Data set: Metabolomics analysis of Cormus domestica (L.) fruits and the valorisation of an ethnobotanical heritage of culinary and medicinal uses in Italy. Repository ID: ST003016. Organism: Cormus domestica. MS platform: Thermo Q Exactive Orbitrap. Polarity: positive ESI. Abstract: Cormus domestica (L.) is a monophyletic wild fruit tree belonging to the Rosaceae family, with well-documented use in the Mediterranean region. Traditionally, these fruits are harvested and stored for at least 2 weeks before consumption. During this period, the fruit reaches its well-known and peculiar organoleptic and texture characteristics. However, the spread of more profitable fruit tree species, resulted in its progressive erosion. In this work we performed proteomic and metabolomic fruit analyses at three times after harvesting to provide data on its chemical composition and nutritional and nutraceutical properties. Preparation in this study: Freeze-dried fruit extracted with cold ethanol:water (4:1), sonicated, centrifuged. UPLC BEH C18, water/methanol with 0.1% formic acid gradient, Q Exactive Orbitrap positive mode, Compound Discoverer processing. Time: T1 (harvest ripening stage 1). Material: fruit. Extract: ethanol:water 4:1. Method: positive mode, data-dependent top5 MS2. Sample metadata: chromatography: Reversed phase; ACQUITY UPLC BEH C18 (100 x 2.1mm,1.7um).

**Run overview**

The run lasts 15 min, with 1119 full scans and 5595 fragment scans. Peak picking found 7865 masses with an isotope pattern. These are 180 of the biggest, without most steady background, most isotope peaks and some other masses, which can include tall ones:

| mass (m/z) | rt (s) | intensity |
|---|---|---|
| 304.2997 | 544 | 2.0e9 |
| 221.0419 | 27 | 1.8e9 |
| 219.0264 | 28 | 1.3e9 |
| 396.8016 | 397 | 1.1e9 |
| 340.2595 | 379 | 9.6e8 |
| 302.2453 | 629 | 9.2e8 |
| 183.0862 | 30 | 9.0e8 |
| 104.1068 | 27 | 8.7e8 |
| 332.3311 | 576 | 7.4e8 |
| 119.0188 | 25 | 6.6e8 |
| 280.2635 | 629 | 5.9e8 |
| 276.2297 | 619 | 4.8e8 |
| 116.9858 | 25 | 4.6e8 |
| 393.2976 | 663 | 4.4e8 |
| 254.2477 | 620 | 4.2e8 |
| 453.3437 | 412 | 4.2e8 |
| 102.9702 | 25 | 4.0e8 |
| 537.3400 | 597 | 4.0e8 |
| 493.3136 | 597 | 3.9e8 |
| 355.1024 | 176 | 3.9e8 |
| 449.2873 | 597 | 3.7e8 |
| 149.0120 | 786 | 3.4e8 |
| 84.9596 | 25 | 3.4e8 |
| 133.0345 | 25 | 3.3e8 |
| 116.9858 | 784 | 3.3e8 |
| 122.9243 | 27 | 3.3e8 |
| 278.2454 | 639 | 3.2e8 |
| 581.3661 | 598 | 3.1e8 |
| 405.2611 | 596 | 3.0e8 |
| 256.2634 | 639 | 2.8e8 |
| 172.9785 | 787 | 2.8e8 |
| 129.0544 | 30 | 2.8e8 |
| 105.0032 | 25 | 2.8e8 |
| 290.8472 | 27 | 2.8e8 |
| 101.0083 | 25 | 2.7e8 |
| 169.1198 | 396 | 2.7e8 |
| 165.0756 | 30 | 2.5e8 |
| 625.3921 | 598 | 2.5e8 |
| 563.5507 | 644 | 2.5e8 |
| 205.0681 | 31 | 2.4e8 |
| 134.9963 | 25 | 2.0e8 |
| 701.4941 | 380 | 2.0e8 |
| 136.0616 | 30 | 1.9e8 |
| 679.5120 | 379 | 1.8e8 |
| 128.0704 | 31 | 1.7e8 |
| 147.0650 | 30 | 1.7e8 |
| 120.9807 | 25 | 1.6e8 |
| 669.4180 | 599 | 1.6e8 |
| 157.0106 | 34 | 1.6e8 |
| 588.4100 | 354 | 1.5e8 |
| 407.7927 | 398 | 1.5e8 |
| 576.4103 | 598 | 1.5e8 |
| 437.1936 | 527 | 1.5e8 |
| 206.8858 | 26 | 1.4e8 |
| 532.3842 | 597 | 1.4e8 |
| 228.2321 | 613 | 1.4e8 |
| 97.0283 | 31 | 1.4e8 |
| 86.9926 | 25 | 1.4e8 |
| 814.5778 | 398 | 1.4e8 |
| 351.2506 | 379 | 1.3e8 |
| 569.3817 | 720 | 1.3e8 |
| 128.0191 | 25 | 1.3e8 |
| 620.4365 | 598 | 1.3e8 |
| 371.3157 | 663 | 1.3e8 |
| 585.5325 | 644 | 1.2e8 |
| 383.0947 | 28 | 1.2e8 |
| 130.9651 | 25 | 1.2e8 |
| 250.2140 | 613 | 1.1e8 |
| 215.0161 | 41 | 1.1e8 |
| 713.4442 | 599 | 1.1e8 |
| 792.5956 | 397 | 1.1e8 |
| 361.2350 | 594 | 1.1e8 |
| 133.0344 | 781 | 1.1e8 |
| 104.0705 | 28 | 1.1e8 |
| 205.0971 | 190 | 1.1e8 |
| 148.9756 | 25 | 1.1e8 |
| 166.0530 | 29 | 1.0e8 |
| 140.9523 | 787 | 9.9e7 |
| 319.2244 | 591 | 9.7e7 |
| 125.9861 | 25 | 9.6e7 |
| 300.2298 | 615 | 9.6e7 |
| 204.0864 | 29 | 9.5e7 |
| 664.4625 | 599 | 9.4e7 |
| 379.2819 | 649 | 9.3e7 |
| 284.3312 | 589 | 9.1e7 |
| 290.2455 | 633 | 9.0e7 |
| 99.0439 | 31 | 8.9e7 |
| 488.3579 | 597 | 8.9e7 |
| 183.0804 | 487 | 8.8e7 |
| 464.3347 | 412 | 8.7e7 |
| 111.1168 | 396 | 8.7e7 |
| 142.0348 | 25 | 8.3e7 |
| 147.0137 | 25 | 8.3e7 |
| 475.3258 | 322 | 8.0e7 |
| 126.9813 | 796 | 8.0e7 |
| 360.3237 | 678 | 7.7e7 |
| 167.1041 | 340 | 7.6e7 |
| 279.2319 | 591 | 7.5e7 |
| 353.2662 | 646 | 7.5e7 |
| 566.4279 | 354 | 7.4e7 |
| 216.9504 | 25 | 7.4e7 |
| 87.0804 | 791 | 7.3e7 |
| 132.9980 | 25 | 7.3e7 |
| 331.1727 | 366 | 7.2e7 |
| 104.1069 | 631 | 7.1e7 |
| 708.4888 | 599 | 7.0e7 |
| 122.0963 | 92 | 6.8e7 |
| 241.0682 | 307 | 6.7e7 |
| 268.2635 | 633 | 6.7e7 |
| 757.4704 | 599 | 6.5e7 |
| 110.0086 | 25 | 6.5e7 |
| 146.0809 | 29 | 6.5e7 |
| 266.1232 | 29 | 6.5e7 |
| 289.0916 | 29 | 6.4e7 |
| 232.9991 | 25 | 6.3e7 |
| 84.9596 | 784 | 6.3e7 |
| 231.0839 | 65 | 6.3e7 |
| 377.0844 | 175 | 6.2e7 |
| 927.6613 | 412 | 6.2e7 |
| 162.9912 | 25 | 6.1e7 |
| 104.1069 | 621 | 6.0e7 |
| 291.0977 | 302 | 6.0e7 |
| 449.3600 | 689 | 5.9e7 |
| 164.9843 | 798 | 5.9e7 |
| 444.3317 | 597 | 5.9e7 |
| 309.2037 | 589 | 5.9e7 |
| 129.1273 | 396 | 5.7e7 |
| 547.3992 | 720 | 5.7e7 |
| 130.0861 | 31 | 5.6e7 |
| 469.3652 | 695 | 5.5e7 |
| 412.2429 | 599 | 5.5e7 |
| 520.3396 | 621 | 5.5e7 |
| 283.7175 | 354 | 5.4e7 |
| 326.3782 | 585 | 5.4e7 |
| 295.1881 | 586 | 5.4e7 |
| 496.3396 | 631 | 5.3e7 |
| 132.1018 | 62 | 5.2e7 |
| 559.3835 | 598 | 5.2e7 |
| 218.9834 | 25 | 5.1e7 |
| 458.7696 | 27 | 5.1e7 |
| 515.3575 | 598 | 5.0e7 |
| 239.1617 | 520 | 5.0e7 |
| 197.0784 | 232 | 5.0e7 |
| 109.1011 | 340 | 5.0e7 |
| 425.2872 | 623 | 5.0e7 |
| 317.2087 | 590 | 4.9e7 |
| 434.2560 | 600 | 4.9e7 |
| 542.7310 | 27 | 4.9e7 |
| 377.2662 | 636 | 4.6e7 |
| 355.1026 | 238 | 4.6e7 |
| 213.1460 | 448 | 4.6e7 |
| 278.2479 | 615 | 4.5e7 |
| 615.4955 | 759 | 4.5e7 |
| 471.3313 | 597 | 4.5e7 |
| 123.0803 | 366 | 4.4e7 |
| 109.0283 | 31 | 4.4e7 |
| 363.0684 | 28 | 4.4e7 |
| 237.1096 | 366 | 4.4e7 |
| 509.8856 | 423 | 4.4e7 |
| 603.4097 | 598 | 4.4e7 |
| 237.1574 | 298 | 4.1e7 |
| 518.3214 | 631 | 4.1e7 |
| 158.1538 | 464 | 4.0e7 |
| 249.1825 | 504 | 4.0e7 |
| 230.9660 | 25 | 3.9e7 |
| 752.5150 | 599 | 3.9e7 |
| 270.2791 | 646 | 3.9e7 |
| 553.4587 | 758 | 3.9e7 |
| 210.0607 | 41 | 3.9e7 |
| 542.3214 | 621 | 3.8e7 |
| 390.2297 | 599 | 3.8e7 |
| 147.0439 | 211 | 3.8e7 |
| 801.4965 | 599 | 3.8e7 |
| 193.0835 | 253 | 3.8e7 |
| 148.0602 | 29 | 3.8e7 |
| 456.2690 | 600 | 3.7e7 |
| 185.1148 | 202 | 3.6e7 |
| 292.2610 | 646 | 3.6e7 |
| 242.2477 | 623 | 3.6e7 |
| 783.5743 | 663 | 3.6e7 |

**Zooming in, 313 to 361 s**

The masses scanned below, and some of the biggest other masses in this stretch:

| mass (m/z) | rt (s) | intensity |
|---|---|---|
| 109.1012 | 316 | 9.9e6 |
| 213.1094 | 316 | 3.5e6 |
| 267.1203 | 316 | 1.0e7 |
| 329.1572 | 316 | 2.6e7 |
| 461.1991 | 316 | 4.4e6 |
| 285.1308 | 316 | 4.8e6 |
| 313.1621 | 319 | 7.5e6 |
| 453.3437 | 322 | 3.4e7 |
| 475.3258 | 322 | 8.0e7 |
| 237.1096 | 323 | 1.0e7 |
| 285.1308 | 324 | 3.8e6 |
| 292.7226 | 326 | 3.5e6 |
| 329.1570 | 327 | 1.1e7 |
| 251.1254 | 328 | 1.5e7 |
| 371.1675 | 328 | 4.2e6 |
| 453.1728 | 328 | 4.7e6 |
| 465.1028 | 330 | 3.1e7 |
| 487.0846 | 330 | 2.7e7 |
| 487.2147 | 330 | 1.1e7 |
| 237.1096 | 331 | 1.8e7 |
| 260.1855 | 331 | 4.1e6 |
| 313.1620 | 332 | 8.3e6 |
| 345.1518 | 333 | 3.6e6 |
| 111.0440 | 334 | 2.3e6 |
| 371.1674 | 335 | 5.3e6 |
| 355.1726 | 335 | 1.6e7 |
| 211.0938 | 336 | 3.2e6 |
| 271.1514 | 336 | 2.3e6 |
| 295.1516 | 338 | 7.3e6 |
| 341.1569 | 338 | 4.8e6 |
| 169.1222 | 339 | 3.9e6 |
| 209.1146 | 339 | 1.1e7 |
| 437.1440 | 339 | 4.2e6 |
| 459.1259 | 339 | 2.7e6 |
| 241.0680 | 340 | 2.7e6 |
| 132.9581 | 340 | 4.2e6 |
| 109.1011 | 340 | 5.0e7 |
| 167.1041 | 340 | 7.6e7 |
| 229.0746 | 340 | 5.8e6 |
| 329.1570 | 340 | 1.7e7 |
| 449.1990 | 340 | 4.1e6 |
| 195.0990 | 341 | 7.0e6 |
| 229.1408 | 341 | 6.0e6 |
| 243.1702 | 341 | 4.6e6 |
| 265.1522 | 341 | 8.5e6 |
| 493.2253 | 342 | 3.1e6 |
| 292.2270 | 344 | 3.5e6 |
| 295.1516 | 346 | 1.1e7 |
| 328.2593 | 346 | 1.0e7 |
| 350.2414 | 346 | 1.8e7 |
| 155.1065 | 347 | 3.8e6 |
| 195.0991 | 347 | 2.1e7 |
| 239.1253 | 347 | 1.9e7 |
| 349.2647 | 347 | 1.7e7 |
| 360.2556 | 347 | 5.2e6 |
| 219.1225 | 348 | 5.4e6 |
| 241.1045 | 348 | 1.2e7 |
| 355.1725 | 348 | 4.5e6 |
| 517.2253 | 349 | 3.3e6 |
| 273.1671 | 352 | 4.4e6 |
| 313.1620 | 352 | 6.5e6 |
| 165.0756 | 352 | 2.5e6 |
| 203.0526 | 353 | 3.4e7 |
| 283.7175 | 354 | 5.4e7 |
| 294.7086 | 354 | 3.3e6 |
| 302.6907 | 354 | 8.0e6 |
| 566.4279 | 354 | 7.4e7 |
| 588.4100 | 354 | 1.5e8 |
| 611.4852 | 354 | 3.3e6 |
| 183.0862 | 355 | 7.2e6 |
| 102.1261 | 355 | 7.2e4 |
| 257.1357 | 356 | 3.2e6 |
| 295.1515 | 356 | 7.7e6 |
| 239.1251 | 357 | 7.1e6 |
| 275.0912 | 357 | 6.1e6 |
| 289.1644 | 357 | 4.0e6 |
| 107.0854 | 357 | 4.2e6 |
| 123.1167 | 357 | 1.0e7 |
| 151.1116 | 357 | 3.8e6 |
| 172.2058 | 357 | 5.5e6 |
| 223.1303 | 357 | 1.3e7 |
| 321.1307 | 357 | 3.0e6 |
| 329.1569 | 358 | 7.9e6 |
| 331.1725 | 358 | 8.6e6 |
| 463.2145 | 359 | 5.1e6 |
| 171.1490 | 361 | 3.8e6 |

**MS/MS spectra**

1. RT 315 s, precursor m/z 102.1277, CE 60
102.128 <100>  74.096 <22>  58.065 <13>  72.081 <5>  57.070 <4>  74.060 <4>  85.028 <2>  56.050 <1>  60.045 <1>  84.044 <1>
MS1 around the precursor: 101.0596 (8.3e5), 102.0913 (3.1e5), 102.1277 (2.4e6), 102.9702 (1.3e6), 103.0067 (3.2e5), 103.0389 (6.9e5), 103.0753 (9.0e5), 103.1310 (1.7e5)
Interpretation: Tentatively Triethylamine, CCN(CC)CC (C6H15N, [M+H]+). Confidence 0.62. Class: Organonitrogen compounds.
Annotated peaks: 102.128 = C6H16N+ precursor; 74.096 = C4H12N+; 72.081 = C4H10N+; 58.065 = C3H8N+; 57.070 = C4H9+
Structure candidates for C6H15N [M+H]+, most likely first: Triethylamine, CCN(CC)CC: 0.62; other: 0.38

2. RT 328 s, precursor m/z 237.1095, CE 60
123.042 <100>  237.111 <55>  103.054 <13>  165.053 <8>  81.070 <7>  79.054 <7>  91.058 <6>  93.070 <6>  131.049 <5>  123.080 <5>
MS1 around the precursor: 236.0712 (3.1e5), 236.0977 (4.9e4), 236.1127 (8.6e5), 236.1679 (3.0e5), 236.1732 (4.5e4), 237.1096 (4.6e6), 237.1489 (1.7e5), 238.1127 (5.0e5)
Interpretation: C11H18NaO4+; most likely C11H18O4 as [M+Na]+. No structure assigned. Confidence 0.76.
Annotated peaks: 237.111 = C11H18NaO4+ precursor; 165.053 = C7H10NaO3+; 131.049 = C9H7O+; 123.080 = C8H11O+; 123.042 = C5H8NaO2+; 103.054 = C8H7+; 93.070 = C7H9+; 81.070 = C6H9+; 79.054 = C6H7+

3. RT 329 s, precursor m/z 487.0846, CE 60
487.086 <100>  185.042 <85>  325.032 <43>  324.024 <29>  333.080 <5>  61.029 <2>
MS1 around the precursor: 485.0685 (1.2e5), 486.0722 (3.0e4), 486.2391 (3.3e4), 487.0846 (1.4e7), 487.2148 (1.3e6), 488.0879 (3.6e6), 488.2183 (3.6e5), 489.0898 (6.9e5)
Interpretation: [M+Na]+ of C21H20O12; a weak lead is Hyperoside, O=c1c(OC2OC(CO)C(O)C(O)C2O)c(-c2ccc(O)c(O)c2)oc2cc(O)cc(O)c12 or something close to it. Confidence 0.65. Class: Flavonoids.
Annotated peaks: 487.086 = C21H20NaO12+ precursor; 325.032 = C15H10NaO7+; 324.024 = C15H9NaO7+•; 185.042 = C6H10NaO5+

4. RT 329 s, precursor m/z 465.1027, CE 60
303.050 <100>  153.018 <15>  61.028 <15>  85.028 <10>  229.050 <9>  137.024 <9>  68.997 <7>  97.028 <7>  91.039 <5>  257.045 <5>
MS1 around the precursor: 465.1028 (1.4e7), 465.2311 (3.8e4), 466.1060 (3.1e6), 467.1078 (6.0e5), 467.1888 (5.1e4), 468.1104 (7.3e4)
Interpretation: Comes out with scan 3, and together they fit one molecule, C21H20O12, as [M+Na]+ there and [M+H]+ here. Hyperoside, C21H20O12, [M+H]+, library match (level 2). SMILES O=c1c(OC2OC(CO)C(O)C(O)C2O)c(-c2ccc(O)c(O)c2)oc2cc(O)cc(O)c12 Stereochemistry is not determined. (Phenylpropanoids and polyketides / Flavonoids).
Annotated peaks: 303.050 = C15H11O7+; 257.045 = C14H9O5+; 229.050 = C13H9O4+; 153.018 = C7H5O4+; 137.024 = C7H5O3+; 97.028 = C5H5O2+; 91.039 = C3H7O3+; 85.028 = C4H5O2+; 68.997 = C3HO2+; 61.028 = C2H5O2+

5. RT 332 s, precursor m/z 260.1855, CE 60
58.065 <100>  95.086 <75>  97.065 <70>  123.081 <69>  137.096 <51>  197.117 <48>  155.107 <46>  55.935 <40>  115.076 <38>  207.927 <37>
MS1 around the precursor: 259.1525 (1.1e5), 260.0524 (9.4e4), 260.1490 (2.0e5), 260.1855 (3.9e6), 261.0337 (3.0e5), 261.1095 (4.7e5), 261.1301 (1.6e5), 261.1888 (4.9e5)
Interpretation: Composition C13H26NO4+; not identified further. Confidence 0.94.
Annotated peaks: 197.117 = C11H17O3+; 155.107 = C9H15O2+; 137.096 = C9H13O+; 123.081 = C8H11O+; 115.076 = C6H11O2+; 97.065 = C6H9O+; 95.086 = C7H11+; 58.065 = C3H8N+

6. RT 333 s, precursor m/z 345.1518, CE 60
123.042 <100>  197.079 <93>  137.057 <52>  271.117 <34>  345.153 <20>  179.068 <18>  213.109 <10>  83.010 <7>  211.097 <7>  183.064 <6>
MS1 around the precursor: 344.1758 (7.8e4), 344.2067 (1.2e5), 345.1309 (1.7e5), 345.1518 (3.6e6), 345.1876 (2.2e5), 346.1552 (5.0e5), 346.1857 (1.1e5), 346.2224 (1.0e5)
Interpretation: C14H26NaO8+; most likely C14H26O8 as [M+Na]+. No structure assigned. Confidence 0.74.
Annotated peaks: 345.153 = C14H26NaO8+ precursor; 213.109 = C9H18NaO4+; 211.097 = C11H15O4+; 197.079 = C8H14NaO4+; 183.064 = C7H12NaO4+; 179.068 = C8H12NaO3+; 137.057 = C6H10NaO2+; 123.042 = C5H8NaO2+; 83.010 = C2H4NaO2+

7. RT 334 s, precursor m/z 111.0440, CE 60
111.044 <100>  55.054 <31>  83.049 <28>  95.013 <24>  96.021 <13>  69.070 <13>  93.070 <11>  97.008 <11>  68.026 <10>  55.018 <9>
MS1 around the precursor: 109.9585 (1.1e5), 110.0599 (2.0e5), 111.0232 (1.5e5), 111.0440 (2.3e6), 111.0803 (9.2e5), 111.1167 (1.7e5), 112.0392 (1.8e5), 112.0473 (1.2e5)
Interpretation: C6H7O2+; most likely C6H6O2 as [M+H]+. No structure assigned. Confidence 0.85.
Annotated peaks: 111.044 = C6H7O2+ precursor; 96.021 = C5H4O2+•; 95.013 = C5H3O2+; 83.049 = C5H7O+; 55.054 = C4H7+; 55.018 = C3H3O+
Structure candidates for C6H6O2 [M+H]+, most likely first: 2-Acetylfuran, CC(=O)c1ccco1: 0.06; Hydroquinone, Oc1ccc(O)cc1: 0.06; Resorcinol, Oc1cccc(O)c1: 0.06; Catechol, Oc1ccccc1O: 0.04; other: 0.78

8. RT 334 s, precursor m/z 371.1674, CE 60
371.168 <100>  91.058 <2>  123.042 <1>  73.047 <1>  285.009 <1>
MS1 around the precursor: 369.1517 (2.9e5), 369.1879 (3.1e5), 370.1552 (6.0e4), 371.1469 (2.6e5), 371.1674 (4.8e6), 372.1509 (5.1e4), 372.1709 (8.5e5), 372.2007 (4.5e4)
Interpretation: Composition C16H28NaO8+; not identified further. This scan alone may not settle the call.

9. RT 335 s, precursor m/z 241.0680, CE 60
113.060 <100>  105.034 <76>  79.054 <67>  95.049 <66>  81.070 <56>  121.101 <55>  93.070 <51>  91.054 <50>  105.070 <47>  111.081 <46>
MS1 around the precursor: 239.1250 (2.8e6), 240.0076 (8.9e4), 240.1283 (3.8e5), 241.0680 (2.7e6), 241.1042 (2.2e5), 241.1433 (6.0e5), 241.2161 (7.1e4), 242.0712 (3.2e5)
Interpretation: [M+Na]+ of C9H14O6; a weak lead is triacetin, CC(=O)OCC(COC(C)=O)OC(C)=O or something close to it. This scan alone may not settle the call. Confidence 0.56.
Annotated peaks: 113.060 = C6H9O2+; 111.081 = C7H11O+; 105.070 = C8H9+; 105.034 = C7H5O+; 95.049 = C6H7O+; 93.070 = C7H9+; 91.054 = C7H7+; 81.070 = C6H9+; 79.054 = C6H7+
Structure candidates for C9H14O6 [M+Na]+, most likely first: triacetin, CC(=O)OCC(COC(C)=O)OC(C)=O: 0.25; other: 0.75

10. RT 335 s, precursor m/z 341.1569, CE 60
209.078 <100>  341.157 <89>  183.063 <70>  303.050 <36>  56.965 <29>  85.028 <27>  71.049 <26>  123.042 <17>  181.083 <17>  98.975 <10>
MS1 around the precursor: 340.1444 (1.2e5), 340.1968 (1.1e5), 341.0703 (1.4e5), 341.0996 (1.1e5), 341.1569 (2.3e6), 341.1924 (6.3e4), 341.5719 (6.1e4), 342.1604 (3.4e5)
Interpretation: C15H26NaO7+; most likely C15H26O7 as [M+Na]+. No structure assigned. Confidence 0.77.
Annotated peaks: 341.157 = C15H26NaO7+ precursor; 209.078 = C9H14NaO4+; 183.063 = C7H12NaO4+; 181.083 = C8H14NaO3+; 123.042 = C5H8NaO2+; 85.028 = C4H5O2+; 71.049 = C4H7O+

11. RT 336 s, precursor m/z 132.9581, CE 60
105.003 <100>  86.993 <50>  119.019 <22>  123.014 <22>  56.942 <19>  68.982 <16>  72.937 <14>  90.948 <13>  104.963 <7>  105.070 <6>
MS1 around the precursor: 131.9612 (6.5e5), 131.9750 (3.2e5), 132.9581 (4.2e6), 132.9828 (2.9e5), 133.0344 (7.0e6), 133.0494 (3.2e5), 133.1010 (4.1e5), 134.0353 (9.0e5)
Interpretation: Unknown. The spectrum may be mixed.

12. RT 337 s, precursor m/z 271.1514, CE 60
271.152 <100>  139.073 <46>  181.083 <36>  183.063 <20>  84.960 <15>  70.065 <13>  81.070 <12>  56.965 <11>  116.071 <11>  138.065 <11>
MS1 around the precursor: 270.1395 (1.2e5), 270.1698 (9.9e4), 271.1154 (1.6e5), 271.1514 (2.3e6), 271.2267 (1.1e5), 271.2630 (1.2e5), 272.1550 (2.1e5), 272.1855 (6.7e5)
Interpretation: Tentative composition C10H19N6O3+. The call may need more than this one scan. Confidence 0.80.
Annotated peaks: 271.152 = C10H19N6O3+ precursor; 181.083 = C6H9N6O+; 138.065 = C6H8N3O+; 116.071 = C5H10NO2+; 81.070 = C6H9+; 70.065 = C4H8N+

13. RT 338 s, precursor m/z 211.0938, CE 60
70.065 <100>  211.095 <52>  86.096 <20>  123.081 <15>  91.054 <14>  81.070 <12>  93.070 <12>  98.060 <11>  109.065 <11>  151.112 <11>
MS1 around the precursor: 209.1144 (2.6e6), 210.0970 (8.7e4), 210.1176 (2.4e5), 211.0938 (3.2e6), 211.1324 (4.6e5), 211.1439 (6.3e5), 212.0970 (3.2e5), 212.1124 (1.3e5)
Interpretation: Fragments with one fitting formula: 81.070 C6H9+, 70.065 C4H8N+.

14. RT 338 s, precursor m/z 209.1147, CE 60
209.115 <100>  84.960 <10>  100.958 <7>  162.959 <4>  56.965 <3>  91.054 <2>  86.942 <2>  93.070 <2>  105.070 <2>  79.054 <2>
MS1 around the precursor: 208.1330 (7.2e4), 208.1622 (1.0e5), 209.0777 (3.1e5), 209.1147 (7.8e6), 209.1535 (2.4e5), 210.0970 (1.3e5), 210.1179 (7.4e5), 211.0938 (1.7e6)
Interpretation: Tentative composition C10H18NaO3+.

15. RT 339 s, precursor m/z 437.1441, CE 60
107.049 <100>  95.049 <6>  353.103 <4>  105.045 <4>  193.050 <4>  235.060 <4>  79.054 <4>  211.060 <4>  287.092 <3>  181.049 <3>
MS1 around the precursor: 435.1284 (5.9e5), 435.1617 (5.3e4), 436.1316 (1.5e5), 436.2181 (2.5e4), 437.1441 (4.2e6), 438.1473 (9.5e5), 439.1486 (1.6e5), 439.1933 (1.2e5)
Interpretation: [M+H]+ of C21H24O10; a weak lead is Nothofagin, O=C(CCc1ccc(O)cc1)c1c(O)cc(O)c(C2OC(CO)C(O)C(O)C2O)c1O or something close to it. Confidence 0.66. Class: Linear 1,3-diarylpropanoids.
Annotated peaks: 353.103 = C20H17O6+; 107.049 = C7H7O+; 95.049 = C6H7O+
Structure candidates for C21H24O10 [M+H]+, most likely first: Nothofagin, O=C(CCc1ccc(O)cc1)c1c(O)cc(O)c(C2OC(CO)C(O)C(O)C2O)c1O: 0.21; other: 0.79

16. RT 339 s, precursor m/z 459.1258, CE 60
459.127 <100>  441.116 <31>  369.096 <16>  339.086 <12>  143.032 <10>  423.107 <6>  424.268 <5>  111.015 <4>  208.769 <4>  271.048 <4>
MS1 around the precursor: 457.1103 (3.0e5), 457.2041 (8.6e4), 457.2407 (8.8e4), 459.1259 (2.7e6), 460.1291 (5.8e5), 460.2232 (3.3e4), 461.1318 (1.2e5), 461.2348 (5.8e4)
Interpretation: Appears at about the same time as scan 15, and the two masses fit one molecule, C21H24O10, as [M+H]+ there and [M+Na]+ here. That would make the ion C21H24NaO10+.
Annotated peaks: 459.127 = C21H24NaO10+ precursor; 441.116 = C21H22NaO9+; 369.096 = C18H18NaO7+; 143.032 = C4H8NaO4+
Structure candidates for C21H24O10 [M+Na]+, most likely first: Nothofagin, O=C(CCc1ccc(O)cc1)c1c(O)cc(O)c(C2OC(CO)C(O)C(O)C2O)c1O: 0.07; Coatlin A, O=C(c1ccc(O)c(C2OC(CO)C(O)C(O)C2O)c1O)C(O)Cc1ccc(O)cc1: 0.03; other: 0.90

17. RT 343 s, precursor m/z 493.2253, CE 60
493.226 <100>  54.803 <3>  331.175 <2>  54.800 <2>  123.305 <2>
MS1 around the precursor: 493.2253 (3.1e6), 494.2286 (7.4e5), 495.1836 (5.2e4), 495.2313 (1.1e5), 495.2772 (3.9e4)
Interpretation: Composition C20H38NaO12+; not identified further. Another ion of the same compound would help confirm this.

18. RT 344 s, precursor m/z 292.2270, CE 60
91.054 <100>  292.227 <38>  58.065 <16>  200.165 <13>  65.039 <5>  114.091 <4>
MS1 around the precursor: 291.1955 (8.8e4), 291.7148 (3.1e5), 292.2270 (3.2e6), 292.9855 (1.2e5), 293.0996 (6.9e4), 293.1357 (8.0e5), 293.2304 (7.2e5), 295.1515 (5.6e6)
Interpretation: C18H30NO2+; most likely C18H30NO2 as [M]+. No structure assigned. Confidence 0.92. Class: Benzene and substituted derivatives.
Annotated peaks: 292.227 = C18H30NO2+ precursor; 200.165 = C11H22NO2+; 114.091 = C6H12NO+; 91.054 = C7H7+; 65.039 = C5H5+; 58.065 = C3H8N+
Structure candidates for C18H30NO2 [M]+, most likely first: C[N+](C)(CCCCCCCCC(=O)O)Cc1ccccc1 (in silico): 0.13; other: 0.87

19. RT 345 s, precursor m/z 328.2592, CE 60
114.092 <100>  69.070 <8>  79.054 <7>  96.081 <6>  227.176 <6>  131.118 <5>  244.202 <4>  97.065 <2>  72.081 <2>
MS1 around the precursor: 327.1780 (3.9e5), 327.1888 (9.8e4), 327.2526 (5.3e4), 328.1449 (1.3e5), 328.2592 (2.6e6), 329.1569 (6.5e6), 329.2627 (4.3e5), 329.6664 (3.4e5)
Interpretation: C17H34N3O3+; most likely C17H33N3O3 as [M+H]+. No structure assigned. Confidence 0.92. Class: Fatty Acyls.
Annotated peaks: 244.202 = C12H26N3O2+; 227.176 = C12H23N2O2+; 131.118 = C6H15N2O+; 114.092 = C6H12NO+; 96.081 = C6H10N+; 79.054 = C6H7+; 69.070 = C5H9+
Structure candidates for C17H33N3O3 [M+H]+, most likely first: CCCCC(=O)NCCCCCC(=O)NCCCCCC(N)=O (in silico): 0.15; other: 0.85

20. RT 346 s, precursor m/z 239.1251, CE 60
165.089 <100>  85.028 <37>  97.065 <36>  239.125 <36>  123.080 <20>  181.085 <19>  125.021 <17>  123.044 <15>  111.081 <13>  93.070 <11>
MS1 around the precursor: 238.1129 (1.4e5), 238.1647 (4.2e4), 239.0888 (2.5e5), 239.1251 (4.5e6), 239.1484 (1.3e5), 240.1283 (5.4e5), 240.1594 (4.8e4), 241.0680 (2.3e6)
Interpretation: Composition C11H20NaO4+; not identified further. Another ion of the same compound would help confirm this. Confidence 0.94.
Annotated peaks: 239.125 = C11H20NaO4+ precursor; 165.089 = C8H14NaO2+; 125.021 = C4H6NaO3+; 123.080 = C8H11O+; 123.044 = C7H7O2+; 111.081 = C7H11O+; 97.065 = C6H9O+; 93.070 = C7H9+; 85.028 = C4H5O2+

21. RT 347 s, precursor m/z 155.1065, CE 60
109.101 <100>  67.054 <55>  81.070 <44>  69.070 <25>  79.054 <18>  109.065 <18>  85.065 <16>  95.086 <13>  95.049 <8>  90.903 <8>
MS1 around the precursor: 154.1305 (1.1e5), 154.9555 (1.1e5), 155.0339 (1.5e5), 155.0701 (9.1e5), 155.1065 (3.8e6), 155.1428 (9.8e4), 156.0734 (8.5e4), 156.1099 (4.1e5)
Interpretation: Composition C9H15O2+; not identified further. Confidence 0.99.
Annotated peaks: 109.101 = C8H13+; 109.065 = C7H9O+; 95.086 = C7H11+; 95.049 = C6H7O+; 85.065 = C5H9O+; 81.070 = C6H9+; 79.054 = C6H7+; 69.070 = C5H9+; 67.054 = C5H7+

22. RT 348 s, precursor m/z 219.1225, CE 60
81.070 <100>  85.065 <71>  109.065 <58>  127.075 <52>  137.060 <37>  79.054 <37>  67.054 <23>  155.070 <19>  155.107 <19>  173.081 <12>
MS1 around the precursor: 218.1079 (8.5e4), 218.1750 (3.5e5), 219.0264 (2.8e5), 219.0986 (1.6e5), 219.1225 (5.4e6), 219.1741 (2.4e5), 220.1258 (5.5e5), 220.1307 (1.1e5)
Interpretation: C10H19O5+; most likely C10H18O5 as [M+H]+. No structure assigned. Confidence 1.00.
Annotated peaks: 173.081 = C8H13O4+; 155.107 = C9H15O2+; 155.070 = C8H11O3+; 137.060 = C8H9O2+; 127.075 = C7H11O2+; 109.065 = C7H9O+; 85.065 = C5H9O+; 81.070 = C6H9+; 79.054 = C6H7+; 67.054 = C5H7+

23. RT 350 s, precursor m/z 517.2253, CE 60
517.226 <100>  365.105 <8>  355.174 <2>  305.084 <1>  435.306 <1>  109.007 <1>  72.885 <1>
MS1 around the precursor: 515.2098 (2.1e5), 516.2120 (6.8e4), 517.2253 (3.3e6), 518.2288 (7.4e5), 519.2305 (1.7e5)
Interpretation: C22H38NaO12+; most likely C22H38O12 as [M+Na]+. No structure assigned. Confidence 0.98.
Annotated peaks: 517.226 = C22H38NaO12+ precursor; 365.105 = C12H22NaO11+; 355.174 = C16H28NaO7+; 305.084 = C10H18NaO9+

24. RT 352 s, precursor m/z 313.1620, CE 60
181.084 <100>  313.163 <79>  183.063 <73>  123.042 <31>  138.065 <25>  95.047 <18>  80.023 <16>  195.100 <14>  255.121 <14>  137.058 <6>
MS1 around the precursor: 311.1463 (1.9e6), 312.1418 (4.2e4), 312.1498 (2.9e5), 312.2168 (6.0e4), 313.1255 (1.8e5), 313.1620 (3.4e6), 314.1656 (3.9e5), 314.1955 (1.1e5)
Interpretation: C14H26NaO6+; most likely C14H26O6 as [M+Na]+. No structure assigned. Confidence 0.88.
Annotated peaks: 313.163 = C14H26NaO6+ precursor; 255.121 = C11H20NaO5+; 195.100 = C9H16NaO3+; 183.063 = C7H12NaO4+; 181.084 = C8H14NaO3+; 137.058 = C6H10NaO2+; 123.042 = C5H8NaO2+; 95.047 = C4H8NaO+

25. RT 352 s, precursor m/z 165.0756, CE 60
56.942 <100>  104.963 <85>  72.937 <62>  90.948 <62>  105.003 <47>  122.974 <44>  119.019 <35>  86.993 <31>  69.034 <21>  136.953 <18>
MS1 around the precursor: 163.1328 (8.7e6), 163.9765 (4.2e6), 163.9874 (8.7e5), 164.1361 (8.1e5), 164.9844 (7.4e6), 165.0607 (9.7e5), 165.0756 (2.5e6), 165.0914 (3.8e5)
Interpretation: C6H13O5+; most likely C6H12O5 as [M+H]+. No structure assigned. Some main peaks are unassigned, so the spectrum may be mixed. The spectrum may be mixed.

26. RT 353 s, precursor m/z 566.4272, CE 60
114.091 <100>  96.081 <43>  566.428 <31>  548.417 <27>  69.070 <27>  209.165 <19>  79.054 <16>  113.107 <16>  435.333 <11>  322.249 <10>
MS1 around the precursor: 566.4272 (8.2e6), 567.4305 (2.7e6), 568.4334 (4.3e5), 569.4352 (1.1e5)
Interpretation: Tentative composition C30H56N5O5+. Confidence 0.59. Class: Lactams.
Annotated peaks: 566.428 = C30H56N5O5+ precursor; 548.417 = C30H54N5O4+; 435.333 = C24H43N4O3+; 322.249 = C18H32N3O2+; 209.165 = C12H21N2O+; 114.091 = C6H12NO+; 113.107 = C6H13N2+; 96.081 = C6H10N+; 79.054 = C6H7+; 69.070 = C5H9+

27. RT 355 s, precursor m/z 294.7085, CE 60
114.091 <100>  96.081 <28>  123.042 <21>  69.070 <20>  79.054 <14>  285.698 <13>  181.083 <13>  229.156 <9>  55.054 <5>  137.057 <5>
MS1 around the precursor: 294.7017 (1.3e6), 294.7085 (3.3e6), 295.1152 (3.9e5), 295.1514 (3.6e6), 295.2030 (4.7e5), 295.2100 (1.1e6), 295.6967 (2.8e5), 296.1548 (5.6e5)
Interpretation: Fragments with one fitting formula: 79.054 C6H7+, 69.070 C5H9+, 55.054 C4H7+.

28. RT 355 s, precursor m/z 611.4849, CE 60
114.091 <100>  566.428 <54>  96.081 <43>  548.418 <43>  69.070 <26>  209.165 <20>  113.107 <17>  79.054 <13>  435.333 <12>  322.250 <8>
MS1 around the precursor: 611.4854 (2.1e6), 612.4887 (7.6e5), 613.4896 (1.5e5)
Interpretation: Ranked ion formulas (unconfirmed): C32H63N6O5+ 0.39. Precursor loses C2H7N to 566.428. Fragments with one fitting formula: 114.091 C6H12NO+, 113.107 C6H13N2+, 96.081 C6H10N+, 79.054 C6H7+, 69.070 C5H9+.

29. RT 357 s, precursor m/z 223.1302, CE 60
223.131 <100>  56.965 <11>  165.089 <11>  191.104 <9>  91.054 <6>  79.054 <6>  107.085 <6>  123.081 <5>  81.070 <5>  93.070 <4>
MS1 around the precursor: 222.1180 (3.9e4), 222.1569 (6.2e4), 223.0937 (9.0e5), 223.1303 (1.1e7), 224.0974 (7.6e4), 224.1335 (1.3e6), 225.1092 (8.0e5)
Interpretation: Tentative composition C11H20NaO3+. This scan alone may not settle the call. Confidence 0.75.
Annotated peaks: 223.131 = C11H20NaO3+ precursor; 191.104 = C10H16NaO2+; 165.089 = C8H14NaO2+; 123.081 = C8H11O+; 107.085 = C8H11+; 93.070 = C7H9+; 91.054 = C7H7+; 81.070 = C6H9+; 79.054 = C6H7+

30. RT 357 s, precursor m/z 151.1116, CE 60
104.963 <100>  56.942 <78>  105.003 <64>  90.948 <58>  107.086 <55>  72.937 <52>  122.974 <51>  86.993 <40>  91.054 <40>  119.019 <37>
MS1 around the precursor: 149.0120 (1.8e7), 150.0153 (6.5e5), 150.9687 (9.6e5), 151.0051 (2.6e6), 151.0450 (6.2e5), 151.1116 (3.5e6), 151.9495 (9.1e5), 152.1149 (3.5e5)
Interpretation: Composition C10H15O+; not identified further. Some main peaks are unassigned, so the spectrum may be mixed. The spectrum may be mixed.

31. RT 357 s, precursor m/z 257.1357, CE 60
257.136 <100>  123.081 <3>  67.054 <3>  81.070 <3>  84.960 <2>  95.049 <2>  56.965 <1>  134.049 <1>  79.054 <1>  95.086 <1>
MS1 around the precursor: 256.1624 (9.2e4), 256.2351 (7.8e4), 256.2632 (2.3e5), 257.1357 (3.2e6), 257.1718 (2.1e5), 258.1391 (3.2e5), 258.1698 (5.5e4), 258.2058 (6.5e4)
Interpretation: Tentative composition C11H22NaO5+. This scan alone may not settle the call. Confidence 0.70.
Annotated peaks: 257.136 = C11H22NaO5+ precursor; 123.081 = C8H11O+; 95.086 = C7H11+; 95.049 = C6H7O+; 81.070 = C6H9+; 79.054 = C6H7+; 67.054 = C5H7+

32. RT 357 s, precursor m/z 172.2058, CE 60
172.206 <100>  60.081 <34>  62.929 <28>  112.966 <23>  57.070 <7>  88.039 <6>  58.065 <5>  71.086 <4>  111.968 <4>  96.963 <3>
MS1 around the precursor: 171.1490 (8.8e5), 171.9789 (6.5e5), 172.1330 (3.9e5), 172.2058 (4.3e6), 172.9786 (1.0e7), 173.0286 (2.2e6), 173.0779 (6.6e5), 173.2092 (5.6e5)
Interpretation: C11H26N+; most likely C11H26N as [M]+. No structure assigned.

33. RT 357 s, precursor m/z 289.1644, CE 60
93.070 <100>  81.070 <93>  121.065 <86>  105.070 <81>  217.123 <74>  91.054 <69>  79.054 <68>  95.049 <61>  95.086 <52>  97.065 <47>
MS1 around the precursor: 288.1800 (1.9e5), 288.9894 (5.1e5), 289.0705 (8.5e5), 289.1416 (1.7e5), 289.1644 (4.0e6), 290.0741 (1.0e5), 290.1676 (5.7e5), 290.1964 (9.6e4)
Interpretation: C14H25O6+; most likely C14H24O6 as [M+H]+. No structure assigned. Confidence 0.89.
Annotated peaks: 217.123 = C14H17O2+; 121.065 = C8H9O+; 105.070 = C8H9+; 97.065 = C6H9O+; 95.086 = C7H11+; 95.049 = C6H7O+; 93.070 = C7H9+; 91.054 = C7H7+; 81.070 = C6H9+; 79.054 = C6H7+
Structure candidates for C14H24O6 [M+H]+, most likely first: 3,10-dihydroxy-4,9-dimethyldodec-6-enedioic acid, CC(CC=CCC(C)C(O)CC(=O)O)C(O)CC(=O)O: 0.28; other: 0.72

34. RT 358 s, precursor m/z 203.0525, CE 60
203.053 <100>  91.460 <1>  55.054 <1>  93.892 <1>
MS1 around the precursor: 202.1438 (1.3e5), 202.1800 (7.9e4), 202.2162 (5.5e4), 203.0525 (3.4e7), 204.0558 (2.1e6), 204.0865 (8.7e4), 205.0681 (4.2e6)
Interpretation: Tentative composition C6H12NaO6+. This scan alone may not settle the call.

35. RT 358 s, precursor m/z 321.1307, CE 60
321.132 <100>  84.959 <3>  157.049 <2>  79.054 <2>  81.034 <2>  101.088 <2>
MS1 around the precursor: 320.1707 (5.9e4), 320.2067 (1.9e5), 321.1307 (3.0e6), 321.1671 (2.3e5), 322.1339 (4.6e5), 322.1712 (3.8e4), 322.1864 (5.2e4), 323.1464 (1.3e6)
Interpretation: Composition C15H22NaO6+; not identified further. Another ion of the same compound would help confirm this.

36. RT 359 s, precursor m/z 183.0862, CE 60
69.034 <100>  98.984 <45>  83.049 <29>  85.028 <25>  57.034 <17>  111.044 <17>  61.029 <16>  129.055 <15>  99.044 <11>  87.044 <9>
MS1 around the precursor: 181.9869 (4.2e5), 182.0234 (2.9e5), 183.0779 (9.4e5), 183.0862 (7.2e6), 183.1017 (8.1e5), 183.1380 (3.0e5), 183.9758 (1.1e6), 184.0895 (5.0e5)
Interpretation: Likely Mannitol, OCC(O)C(O)C(O)C(O)CO or a close isomer (C6H14O6, [M+H]+). Confidence 0.80.
Annotated peaks: 129.055 = C6H9O3+; 111.044 = C6H7O2+; 99.044 = C5H7O2+; 87.044 = C4H7O2+; 85.028 = C4H5O2+; 83.049 = C5H7O+; 69.034 = C4H5O+; 61.029 = C2H5O2+; 57.034 = C3H5O+

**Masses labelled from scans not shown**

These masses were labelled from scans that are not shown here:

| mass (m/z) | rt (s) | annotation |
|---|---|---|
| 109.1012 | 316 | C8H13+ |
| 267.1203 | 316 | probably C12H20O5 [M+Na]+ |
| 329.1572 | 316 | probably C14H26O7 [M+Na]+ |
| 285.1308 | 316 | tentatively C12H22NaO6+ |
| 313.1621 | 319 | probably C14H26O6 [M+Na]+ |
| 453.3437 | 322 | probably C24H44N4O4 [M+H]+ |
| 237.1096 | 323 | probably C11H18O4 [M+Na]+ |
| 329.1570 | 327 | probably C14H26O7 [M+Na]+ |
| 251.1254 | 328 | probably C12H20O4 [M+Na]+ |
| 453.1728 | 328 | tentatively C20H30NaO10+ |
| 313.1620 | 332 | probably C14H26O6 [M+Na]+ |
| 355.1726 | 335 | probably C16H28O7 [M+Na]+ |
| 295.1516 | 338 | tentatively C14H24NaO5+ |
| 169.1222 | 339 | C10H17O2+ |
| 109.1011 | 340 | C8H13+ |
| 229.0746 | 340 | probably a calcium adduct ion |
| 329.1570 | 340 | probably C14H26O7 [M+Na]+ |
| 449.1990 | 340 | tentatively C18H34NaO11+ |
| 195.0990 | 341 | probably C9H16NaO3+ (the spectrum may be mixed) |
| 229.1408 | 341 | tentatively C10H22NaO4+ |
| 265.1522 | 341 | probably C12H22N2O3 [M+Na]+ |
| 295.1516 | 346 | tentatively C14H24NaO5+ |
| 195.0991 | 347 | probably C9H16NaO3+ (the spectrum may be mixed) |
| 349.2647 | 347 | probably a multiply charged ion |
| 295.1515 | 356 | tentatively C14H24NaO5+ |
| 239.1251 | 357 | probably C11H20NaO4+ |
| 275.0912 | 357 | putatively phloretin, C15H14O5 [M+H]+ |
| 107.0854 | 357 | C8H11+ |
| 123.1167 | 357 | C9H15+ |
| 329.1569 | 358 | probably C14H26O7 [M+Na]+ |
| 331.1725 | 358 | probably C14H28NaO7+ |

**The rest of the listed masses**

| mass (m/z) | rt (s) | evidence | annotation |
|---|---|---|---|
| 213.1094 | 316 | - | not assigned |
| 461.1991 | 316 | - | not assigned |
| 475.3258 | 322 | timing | probably [M+Na]+ of the molecule that gives 453.3437 (C24H44N4O4) |
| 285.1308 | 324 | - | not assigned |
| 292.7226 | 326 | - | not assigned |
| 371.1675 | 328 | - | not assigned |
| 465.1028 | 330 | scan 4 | putatively Hyperoside or an isomer, C21H20O12 [M+H]+ |
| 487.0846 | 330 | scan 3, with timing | probably [M+Na]+ of the molecule that gives 465.1028 (putatively Hyperoside or an isomer) |
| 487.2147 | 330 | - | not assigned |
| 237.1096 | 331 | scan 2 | probably C11H18O4 [M+Na]+ |
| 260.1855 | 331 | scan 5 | C13H26NO4+ |
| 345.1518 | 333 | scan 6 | probably C14H26O8 [M+Na]+ |
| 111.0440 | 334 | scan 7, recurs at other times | probably C6H6O2 [M+H]+ (perhaps background, or a peak's tail) |
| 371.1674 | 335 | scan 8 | probably C16H28NaO8+ |
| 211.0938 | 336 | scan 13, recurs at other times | not assigned (perhaps background, or a peak's tail) |
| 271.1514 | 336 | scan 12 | tentatively C10H19N6O3+ |
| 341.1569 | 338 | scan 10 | probably C15H26O7 [M+Na]+ |
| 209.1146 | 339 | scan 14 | tentatively C10H18NaO3+ |
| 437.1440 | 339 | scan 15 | tentatively Nothofagin or an isomer, C21H24O10 [M+H]+ |
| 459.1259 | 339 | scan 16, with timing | probably [M+Na]+ of the molecule that gives 437.1440 (tentatively Nothofagin or an isomer) |
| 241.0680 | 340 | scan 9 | tentatively triacetin or an isomer, C9H14O6 [M+Na]+ |
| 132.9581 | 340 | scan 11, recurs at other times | not assigned (perhaps background, or a peak's tail) |
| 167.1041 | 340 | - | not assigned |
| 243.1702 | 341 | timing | probably [M+H]+ of the molecule that gives 265.1522 (C12H22N2O3) |
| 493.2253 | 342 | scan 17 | probably C20H38NaO12+ |
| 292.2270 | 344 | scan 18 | probably C18H30NO2 [M]+ |
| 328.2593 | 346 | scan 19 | probably C17H33N3O3 [M+H]+ |
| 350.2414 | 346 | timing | probably [M+Na]+ of the molecule that gives 328.2593 (C17H33N3O3) |
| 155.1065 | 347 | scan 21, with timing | C9H15O2+, probably an in-source fragment of the molecule that gives 219.1225 (C10H18O5) |
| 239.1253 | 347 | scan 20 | probably C11H20NaO4+ |
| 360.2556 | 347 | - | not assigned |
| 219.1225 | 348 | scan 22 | probably C10H18O5 [M+H]+ |
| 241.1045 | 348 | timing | probably [M+Na]+ of the molecule that gives 219.1225 (C10H18O5) |
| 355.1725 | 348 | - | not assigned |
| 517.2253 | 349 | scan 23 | probably C22H38O12 [M+Na]+ |
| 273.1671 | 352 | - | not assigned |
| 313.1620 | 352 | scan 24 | probably C14H26O6 [M+Na]+ |
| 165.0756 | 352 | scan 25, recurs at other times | probably C6H12O5 [M+H]+ (the spectrum may be mixed) (perhaps background, or a peak's tail) |
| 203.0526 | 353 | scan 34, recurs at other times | tentatively C6H12NaO6+ (perhaps background, or a peak's tail) |
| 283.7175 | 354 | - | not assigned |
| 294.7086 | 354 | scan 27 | not assigned |
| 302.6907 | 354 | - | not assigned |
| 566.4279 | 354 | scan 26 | tentatively C30H56N5O5+ |
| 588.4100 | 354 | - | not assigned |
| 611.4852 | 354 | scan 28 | not assigned |
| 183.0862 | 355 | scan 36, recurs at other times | likely Mannitol or an isomer, C6H14O6 [M+H]+ (perhaps background, or a peak's tail) |
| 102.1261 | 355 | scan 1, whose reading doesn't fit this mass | not assigned |
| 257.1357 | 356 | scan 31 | tentatively C11H22NaO5+ |
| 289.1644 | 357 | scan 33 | probably C14H24O6 [M+H]+ |
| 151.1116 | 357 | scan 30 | probably C10H15O+ (the spectrum may be mixed) |
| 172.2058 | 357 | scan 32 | probably C11H26N [M]+ |
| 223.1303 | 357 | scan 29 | tentatively C11H20NaO3+ |
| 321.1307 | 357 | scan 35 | probably C15H22NaO6+ |
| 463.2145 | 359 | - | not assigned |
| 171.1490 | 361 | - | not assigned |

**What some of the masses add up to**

- At 322 s, 2 masses probably come from one molecule, C24H44N4O4: 453.3437 [M+H]+ and 475.3258 [M+Na]+.
- At 330 s, 2 masses probably come from one molecule, putatively Hyperoside or an isomer (C21H20O12): 465.1028 [M+H]+ and 487.0846 [M+Na]+.
- At 339 s, 2 masses probably come from one molecule, tentatively Nothofagin or an isomer (C21H24O10): 437.1440 [M+H]+ and 459.1259 [M+Na]+.
- At 341 s, 2 masses probably come from one molecule, C12H22N2O3: 265.1522 [M+Na]+ and 243.1702 [M+H]+.
- At 346 s, 2 masses probably come from one molecule, C17H33N3O3: 328.2593 [M+H]+ and 350.2414 [M+Na]+.
- At 348 s, 3 masses probably come from one molecule, C10H18O5: 219.1225 [M+H]+, 241.1045 [M+Na]+ and 155.1065 fragment.